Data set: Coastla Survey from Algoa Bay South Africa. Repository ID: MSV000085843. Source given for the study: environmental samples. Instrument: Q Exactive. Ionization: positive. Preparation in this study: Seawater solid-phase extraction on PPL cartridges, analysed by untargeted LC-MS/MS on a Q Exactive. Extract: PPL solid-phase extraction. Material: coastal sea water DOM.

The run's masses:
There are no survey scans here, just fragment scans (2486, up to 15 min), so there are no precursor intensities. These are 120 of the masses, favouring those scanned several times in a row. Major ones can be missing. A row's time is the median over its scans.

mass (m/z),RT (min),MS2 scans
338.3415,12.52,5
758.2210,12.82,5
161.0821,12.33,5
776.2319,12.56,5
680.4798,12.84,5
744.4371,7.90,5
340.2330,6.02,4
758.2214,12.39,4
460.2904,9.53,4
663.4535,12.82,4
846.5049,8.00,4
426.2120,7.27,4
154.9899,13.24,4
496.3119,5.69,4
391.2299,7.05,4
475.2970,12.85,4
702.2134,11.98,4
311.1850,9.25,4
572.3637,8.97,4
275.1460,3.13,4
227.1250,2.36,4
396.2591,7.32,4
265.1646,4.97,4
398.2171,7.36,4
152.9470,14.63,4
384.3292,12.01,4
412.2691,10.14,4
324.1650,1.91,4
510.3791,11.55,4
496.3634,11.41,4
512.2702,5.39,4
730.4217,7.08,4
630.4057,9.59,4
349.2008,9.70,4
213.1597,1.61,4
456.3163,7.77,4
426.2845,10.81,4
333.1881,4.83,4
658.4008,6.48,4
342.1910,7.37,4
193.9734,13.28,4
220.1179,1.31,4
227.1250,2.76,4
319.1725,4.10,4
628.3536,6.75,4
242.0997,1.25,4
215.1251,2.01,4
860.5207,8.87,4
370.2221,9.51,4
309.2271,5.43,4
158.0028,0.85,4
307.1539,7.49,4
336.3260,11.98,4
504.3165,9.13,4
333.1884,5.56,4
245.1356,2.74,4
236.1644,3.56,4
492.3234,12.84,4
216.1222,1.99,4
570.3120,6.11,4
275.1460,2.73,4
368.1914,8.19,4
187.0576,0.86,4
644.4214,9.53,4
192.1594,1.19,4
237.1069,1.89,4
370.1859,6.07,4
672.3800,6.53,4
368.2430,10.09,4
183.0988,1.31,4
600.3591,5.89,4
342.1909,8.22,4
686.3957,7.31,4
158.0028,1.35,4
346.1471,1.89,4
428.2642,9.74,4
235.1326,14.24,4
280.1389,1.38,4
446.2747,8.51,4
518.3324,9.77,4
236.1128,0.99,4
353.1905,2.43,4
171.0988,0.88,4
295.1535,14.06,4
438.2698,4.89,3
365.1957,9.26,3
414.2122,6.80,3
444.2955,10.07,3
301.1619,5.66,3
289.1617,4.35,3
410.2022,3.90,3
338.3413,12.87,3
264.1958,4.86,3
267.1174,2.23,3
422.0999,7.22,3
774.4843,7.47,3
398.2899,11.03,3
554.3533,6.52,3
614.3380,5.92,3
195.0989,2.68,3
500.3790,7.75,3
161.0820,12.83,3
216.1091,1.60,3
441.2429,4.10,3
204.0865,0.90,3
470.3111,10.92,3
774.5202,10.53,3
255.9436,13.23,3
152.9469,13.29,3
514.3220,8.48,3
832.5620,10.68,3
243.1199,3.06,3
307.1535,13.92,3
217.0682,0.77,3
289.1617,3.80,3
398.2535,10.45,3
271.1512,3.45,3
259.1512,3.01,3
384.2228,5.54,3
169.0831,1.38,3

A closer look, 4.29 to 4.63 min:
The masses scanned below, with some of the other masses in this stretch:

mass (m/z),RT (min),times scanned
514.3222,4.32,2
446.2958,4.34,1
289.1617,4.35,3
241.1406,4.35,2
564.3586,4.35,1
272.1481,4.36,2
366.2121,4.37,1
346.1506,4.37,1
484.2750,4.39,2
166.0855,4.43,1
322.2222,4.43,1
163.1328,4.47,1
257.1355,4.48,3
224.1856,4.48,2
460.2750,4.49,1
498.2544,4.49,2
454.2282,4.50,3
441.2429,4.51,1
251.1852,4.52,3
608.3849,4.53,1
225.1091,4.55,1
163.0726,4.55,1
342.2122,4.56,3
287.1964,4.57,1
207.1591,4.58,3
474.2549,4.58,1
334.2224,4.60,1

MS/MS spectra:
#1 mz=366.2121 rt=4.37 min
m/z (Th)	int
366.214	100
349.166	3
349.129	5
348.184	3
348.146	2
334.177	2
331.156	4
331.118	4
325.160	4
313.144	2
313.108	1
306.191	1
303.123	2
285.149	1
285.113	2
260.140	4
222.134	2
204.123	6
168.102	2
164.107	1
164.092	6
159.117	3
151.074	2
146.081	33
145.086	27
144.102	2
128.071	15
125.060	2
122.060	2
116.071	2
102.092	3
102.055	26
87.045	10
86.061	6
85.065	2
Ion formula probably C16H32NO8+. Another ion of the same compound would help confirm this. Confidence 0.57.
Peak formulas, by exact mass:
  366.214: C16H32NO8+ precursor
  306.191: C14H28NO6+ (C2H4O2 lost)
  222.134: C9H20NO5+
  204.123: C9H18NO4+
  168.102: C9H14NO2+
  164.107: C10H14NO+
  164.092: C6H14NO4+
  159.117: C12H15+
  146.081: C6H12NO3+
  145.086: C7H13O3+
  144.102: C7H14NO2+
  128.071: C6H10NO2+
  125.060: C7H9O2+
  122.060: C7H8NO+
  116.071: C5H10NO2+
  102.092: C5H12NO+
  102.055: C4H8NO2+
  87.045: C4H7O2+
  86.061: C4H8NO+
  85.065: C5H9O+

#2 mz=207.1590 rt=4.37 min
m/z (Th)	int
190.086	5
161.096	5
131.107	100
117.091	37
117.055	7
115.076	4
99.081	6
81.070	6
Likely formula C10H22O4 ([M+H]+, ion C10H23O4+). Confidence 0.95. Likely class: Organooxygen compounds.
Peak formulas, by exact mass:
  131.107: C7H15O2+ (C3H8O2 lost)
  117.091: C6H13O2+ (C4H10O2 lost)
  99.081: C6H11O+
  81.070: C6H9+

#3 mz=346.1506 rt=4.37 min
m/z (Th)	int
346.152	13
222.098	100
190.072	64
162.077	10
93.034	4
Ranked ion formulas (unconfirmed): C16H20N5O4+ 0.70; C16H28NO3S2+ 0.30. If right, neutral C16H19N5O4, [M+H]+. If C16H20N5O4+: peaks explained: 222.098 C9H12N5O2+, 190.072 C8H8N5O+, 93.034 C6H5O+.

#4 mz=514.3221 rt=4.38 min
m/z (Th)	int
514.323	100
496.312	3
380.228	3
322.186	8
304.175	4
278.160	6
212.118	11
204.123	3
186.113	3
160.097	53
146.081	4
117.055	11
Likely formula C23H47NO11 ([M+H]+, ion C23H48NO11+). Confidence 0.89.
Peak formulas, by exact mass:
  514.323: C23H48NO11+ precursor
  496.312: C23H46NO10+ (H2O lost)
  380.228: C17H34NO8+
  322.186: C14H28NO7+
  278.160: C12H24NO6+
  204.123: C9H18NO4+
  186.113: C9H16NO3+
  160.097: C7H14NO3+
  146.081: C6H12NO3+
  117.055: C5H9O3+

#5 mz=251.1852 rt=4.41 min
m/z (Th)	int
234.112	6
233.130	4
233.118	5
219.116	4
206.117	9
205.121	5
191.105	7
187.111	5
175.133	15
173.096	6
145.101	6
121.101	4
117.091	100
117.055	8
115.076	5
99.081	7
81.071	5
Ranked ion formulas (unconfirmed): C12H27O5+ 0.68. If right, neutral C12H26O5, [M+H]+. If C12H27O5+: assigned product ions: 175.133 C9H19O3+, 121.101 C9H13+, 117.091 C6H13O2+, 117.055 C5H9O3+, 115.076 C6H11O2+, 99.081 C6H11O+, 81.071 C6H9+.

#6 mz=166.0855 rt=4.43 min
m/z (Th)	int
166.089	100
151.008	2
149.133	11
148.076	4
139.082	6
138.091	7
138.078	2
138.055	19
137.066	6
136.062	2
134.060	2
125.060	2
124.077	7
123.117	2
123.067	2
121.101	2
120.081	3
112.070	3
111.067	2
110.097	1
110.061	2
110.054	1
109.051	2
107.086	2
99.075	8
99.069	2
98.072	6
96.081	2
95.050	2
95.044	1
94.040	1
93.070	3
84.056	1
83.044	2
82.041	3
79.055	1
Precursor loses H2O to 148.076, CO to 138.091, C2H4 to 138.055, CH2O2 to 120.081. By mass alone: 148.076 C9H10NO+, 138.091 C8H12NO+, 138.078 C5H8N5+, 138.055 C7H8NO2+, 134.060 C8H8NO+, 125.060 C7H9O2+, 123.067 C5H7N4+, 120.081 C8H10N+, 111.067 C4H7N4+, 110.097 C7H12N+, 109.051 C4H5N4+, 107.086 C8H11+, 98.072 C4H8N3+, 96.081 C6H10N+, 95.050 C6H7O+, 94.040 C4H4N3+, 93.070 C7H9+, 79.055 C6H7+.

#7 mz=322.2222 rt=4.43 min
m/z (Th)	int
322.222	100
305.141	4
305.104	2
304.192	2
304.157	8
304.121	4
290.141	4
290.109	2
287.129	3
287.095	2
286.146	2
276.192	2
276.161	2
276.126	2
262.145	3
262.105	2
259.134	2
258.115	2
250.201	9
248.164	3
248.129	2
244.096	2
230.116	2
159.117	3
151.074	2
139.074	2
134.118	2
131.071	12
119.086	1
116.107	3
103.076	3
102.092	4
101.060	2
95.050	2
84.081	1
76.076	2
Ion formula probably C15H32NO6+. Another ion of the same compound would help confirm this.

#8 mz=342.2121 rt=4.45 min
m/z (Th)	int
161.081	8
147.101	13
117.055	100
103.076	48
Tentatively COCCOCCOCCOCCOCCOCC(=O)OC (C14H28O8, [M+NH4]+). Confidence 0.62. Likely class: Carboxylic acids and derivatives.
Chance of each structure for C14H28O8 [M+NH4]+:
  COCCOCCOCCOCCOCCOCC(=O)OC 0.62
  not listed 0.38
Peak formulas, by exact mass:
  161.081: C7H13O4+
  147.101: C7H15O3+
  117.055: C5H9O3+
  103.076: C5H11O2+

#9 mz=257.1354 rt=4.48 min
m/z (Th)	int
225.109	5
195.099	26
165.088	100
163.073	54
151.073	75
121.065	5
Ion formula probably C9H17N6O3+. Confidence 0.64.
Chance of each structure for C9H16N6O3 [M+H]+:
  COCNc1nc(NCC=O)nc(NCOC)n1 0.11
  N-[4,6-bis(methoxymethylamino)-1,3,5-triazin-2-yl]acetamide, COCNc1nc(NCOC)nc(NC(C)=O)n1 0.05
  not listed 0.84
Peak formulas, by exact mass:
  225.109: C8H13N6O2+ (CH4O lost)
  195.099: C7H11N6O+ (C2H6O2 lost)
  165.088: C6H9N6+ (C3H8O3 lost)
  163.073: C6H7N6+

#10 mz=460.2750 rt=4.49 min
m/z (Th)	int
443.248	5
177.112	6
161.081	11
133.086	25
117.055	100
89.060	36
Likely COC(=O)COCCOCCOCCOCCOCCOCCOCCOCCO (C19H38O11, [M+NH4]+). Confidence 0.74. Likely class: Carboxylic acids and derivatives.
Chance of each structure for C19H38O11 [M+NH4]+:
  COC(=O)COCCOCCOCCOCCOCCOCCOCCOCCO 0.74
  O=C(O)CCOCCOCCOCCOCCOCCOCCOCCOCCO 0.05
  not listed 0.21
Peak formulas, by exact mass:
  177.112: C8H17O4+ from *CCOCCOCCOCCO
  161.081: C7H13O4+
  133.086: C6H13O3+ from *CCOCCOCCO
  117.055: C5H9O3+
  89.060: C4H9O2+ from *CCOCCO

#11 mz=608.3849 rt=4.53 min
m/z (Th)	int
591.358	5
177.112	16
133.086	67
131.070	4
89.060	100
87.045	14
C26H54O14, [M+NH4]+: HO-PEG13-OH or an isomer (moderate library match). OCCOCCOCCOCCOCCOCCOCCOCCOCCOCCOCCOCCOCCO.
Peak formulas, by exact mass:
  177.112: C8H17O4+
  133.086: C6H13O3+
  89.060: C4H9O2+
  87.045: C4H7O2+

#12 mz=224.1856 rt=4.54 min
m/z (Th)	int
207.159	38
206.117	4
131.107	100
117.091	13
Likely formula C10H22O4 ([M+NH4]+, ion C10H26NO4+). Confidence 0.97. Likely class: Organooxygen compounds.
Chance of each structure for C10H22O4 [M+NH4]+:
  COCC(C)OCC(C)OCC(C)O 0.08
  3-[3-(3-methoxypropoxy)propoxy]propan-1-ol, COCCCOCCCOCCCO 0.07
  1-[1-(2-methoxypropoxy)propan-2-yloxy]propan-2-ol, COC(C)COCC(C)OCC(C)O 0.07
  1-[2-(2-methoxypropoxy)propoxy]propan-2-ol, COC(C)COC(C)COCC(C)O 0.03
  not listed 0.75
Peak formulas, by exact mass:
  207.159: C10H23O4+ (NH3 lost)
  131.107: C7H15O2+
  117.091: C6H13O2+

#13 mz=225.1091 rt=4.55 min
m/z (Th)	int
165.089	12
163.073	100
Precursor loses C2H4O2 to 165.089.

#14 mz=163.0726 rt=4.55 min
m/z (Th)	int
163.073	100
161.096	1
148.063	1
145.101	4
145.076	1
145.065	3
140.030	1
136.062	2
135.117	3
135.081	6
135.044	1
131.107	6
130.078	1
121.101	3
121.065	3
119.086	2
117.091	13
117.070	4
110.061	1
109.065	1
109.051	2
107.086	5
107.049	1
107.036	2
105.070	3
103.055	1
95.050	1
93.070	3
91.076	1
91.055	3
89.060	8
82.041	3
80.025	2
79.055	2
Precursor loses HCN to 136.062. By mass alone: 136.062 C5H6N5+, 121.065 C8H9O+, 109.065 C7H9O+, 109.051 C4H5N4+, 107.086 C8H11+, 107.049 C7H7O+, 107.036 C4H3N4+, 95.050 C6H7O+, 93.070 C7H9+, 91.055 C7H7+, 89.060 C4H9O2+. Possible markers: 91.055 (benzyl or tropylium), 89.060 (polyethylene glycol unit).

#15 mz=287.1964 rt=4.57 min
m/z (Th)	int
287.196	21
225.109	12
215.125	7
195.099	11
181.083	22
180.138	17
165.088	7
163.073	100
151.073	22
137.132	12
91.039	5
By mass alone: 137.132 C10H17+, 91.039 C3H7O3+.

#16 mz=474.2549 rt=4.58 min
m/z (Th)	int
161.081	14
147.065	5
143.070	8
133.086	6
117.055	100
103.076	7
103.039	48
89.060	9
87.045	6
Likely COC(=O)COCCOCCOCCOCCOCCOCCOCCOCC(=O)O (C19H36O12, [M+NH4]+). Confidence 0.72. Likely class: Carboxylic acids and derivatives.
Chance of each structure for C19H36O12 [M+NH4]+:
  COC(=O)COCCOCCOCCOCCOCCOCCOCCOCC(=O)O 0.72
  not listed 0.28
Peak formulas, by exact mass:
  161.081: C7H13O4+ from *CCOCCOCC(=O)OC
  147.065: C6H11O4+
  143.070: C7H11O3+
  133.086: C6H13O3+
  117.055: C5H9O3+ from *CCOCC(=O)OC
  103.076: C5H11O2+
  103.039: C4H7O3+
  89.060: C4H9O2+
  87.045: C4H7O2+

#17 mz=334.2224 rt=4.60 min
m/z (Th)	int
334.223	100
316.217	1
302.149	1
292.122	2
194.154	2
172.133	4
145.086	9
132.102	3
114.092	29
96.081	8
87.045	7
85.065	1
Ion formula probably C16H32NO6+. Confidence 0.56.
Peak formulas, by exact mass:
  334.223: C16H32NO6+ precursor
  172.133: C9H18NO2+
  145.086: C7H13O3+
  132.102: C6H14NO2+
  114.092: C6H12NO+
  96.081: C6H10N+
  87.045: C4H7O2+
  85.065: C5H9O+

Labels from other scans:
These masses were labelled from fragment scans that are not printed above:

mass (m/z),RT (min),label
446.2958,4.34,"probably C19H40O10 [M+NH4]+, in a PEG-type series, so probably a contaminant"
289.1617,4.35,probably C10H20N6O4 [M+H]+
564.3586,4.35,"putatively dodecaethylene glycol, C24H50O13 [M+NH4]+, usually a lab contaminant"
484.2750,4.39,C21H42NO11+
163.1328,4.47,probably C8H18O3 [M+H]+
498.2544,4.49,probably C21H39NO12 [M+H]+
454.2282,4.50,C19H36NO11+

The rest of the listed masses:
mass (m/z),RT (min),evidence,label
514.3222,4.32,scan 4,probably C23H47NO11 [M+H]+
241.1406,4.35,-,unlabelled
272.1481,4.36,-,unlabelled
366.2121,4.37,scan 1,tentatively C16H32NO8+
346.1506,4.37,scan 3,unlabelled
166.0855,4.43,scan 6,unlabelled
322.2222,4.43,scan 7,tentatively C15H32NO6+
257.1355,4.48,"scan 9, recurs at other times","tentatively C9H17N6O3+ (perhaps background, or a peak's tail)"
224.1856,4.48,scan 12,probably C10H22O4 [M+NH4]+
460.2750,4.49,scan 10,"likely COC(=O)COCCOCCOCCOCCOCCOCCOCCOCCO, C19H38O11 [M+NH4]+, usually a lab contaminant"
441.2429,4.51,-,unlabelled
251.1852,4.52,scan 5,unlabelled
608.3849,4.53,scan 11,"tentatively HO-PEG13-OH or an isomer, C26H54O14 [M+NH4]+, usually a lab contaminant"
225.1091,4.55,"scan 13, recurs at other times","unlabelled (perhaps background, or a peak's tail)"
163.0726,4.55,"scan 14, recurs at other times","unlabelled (perhaps background, or a peak's tail)"
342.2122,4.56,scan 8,"tentatively COCCOCCOCCOCCOCCOCC(=O)OC, C14H28O8 [M+NH4]+, usually a lab contaminant"
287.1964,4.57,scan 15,unlabelled
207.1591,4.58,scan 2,probably C10H22O4 [M+H]+
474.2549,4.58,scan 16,"likely COC(=O)COCCOCCOCCOCCOCCOCCOCCOCC(=O)O, C19H36O12 [M+NH4]+, usually a lab contaminant"
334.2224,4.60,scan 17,tentatively C16H32NO6+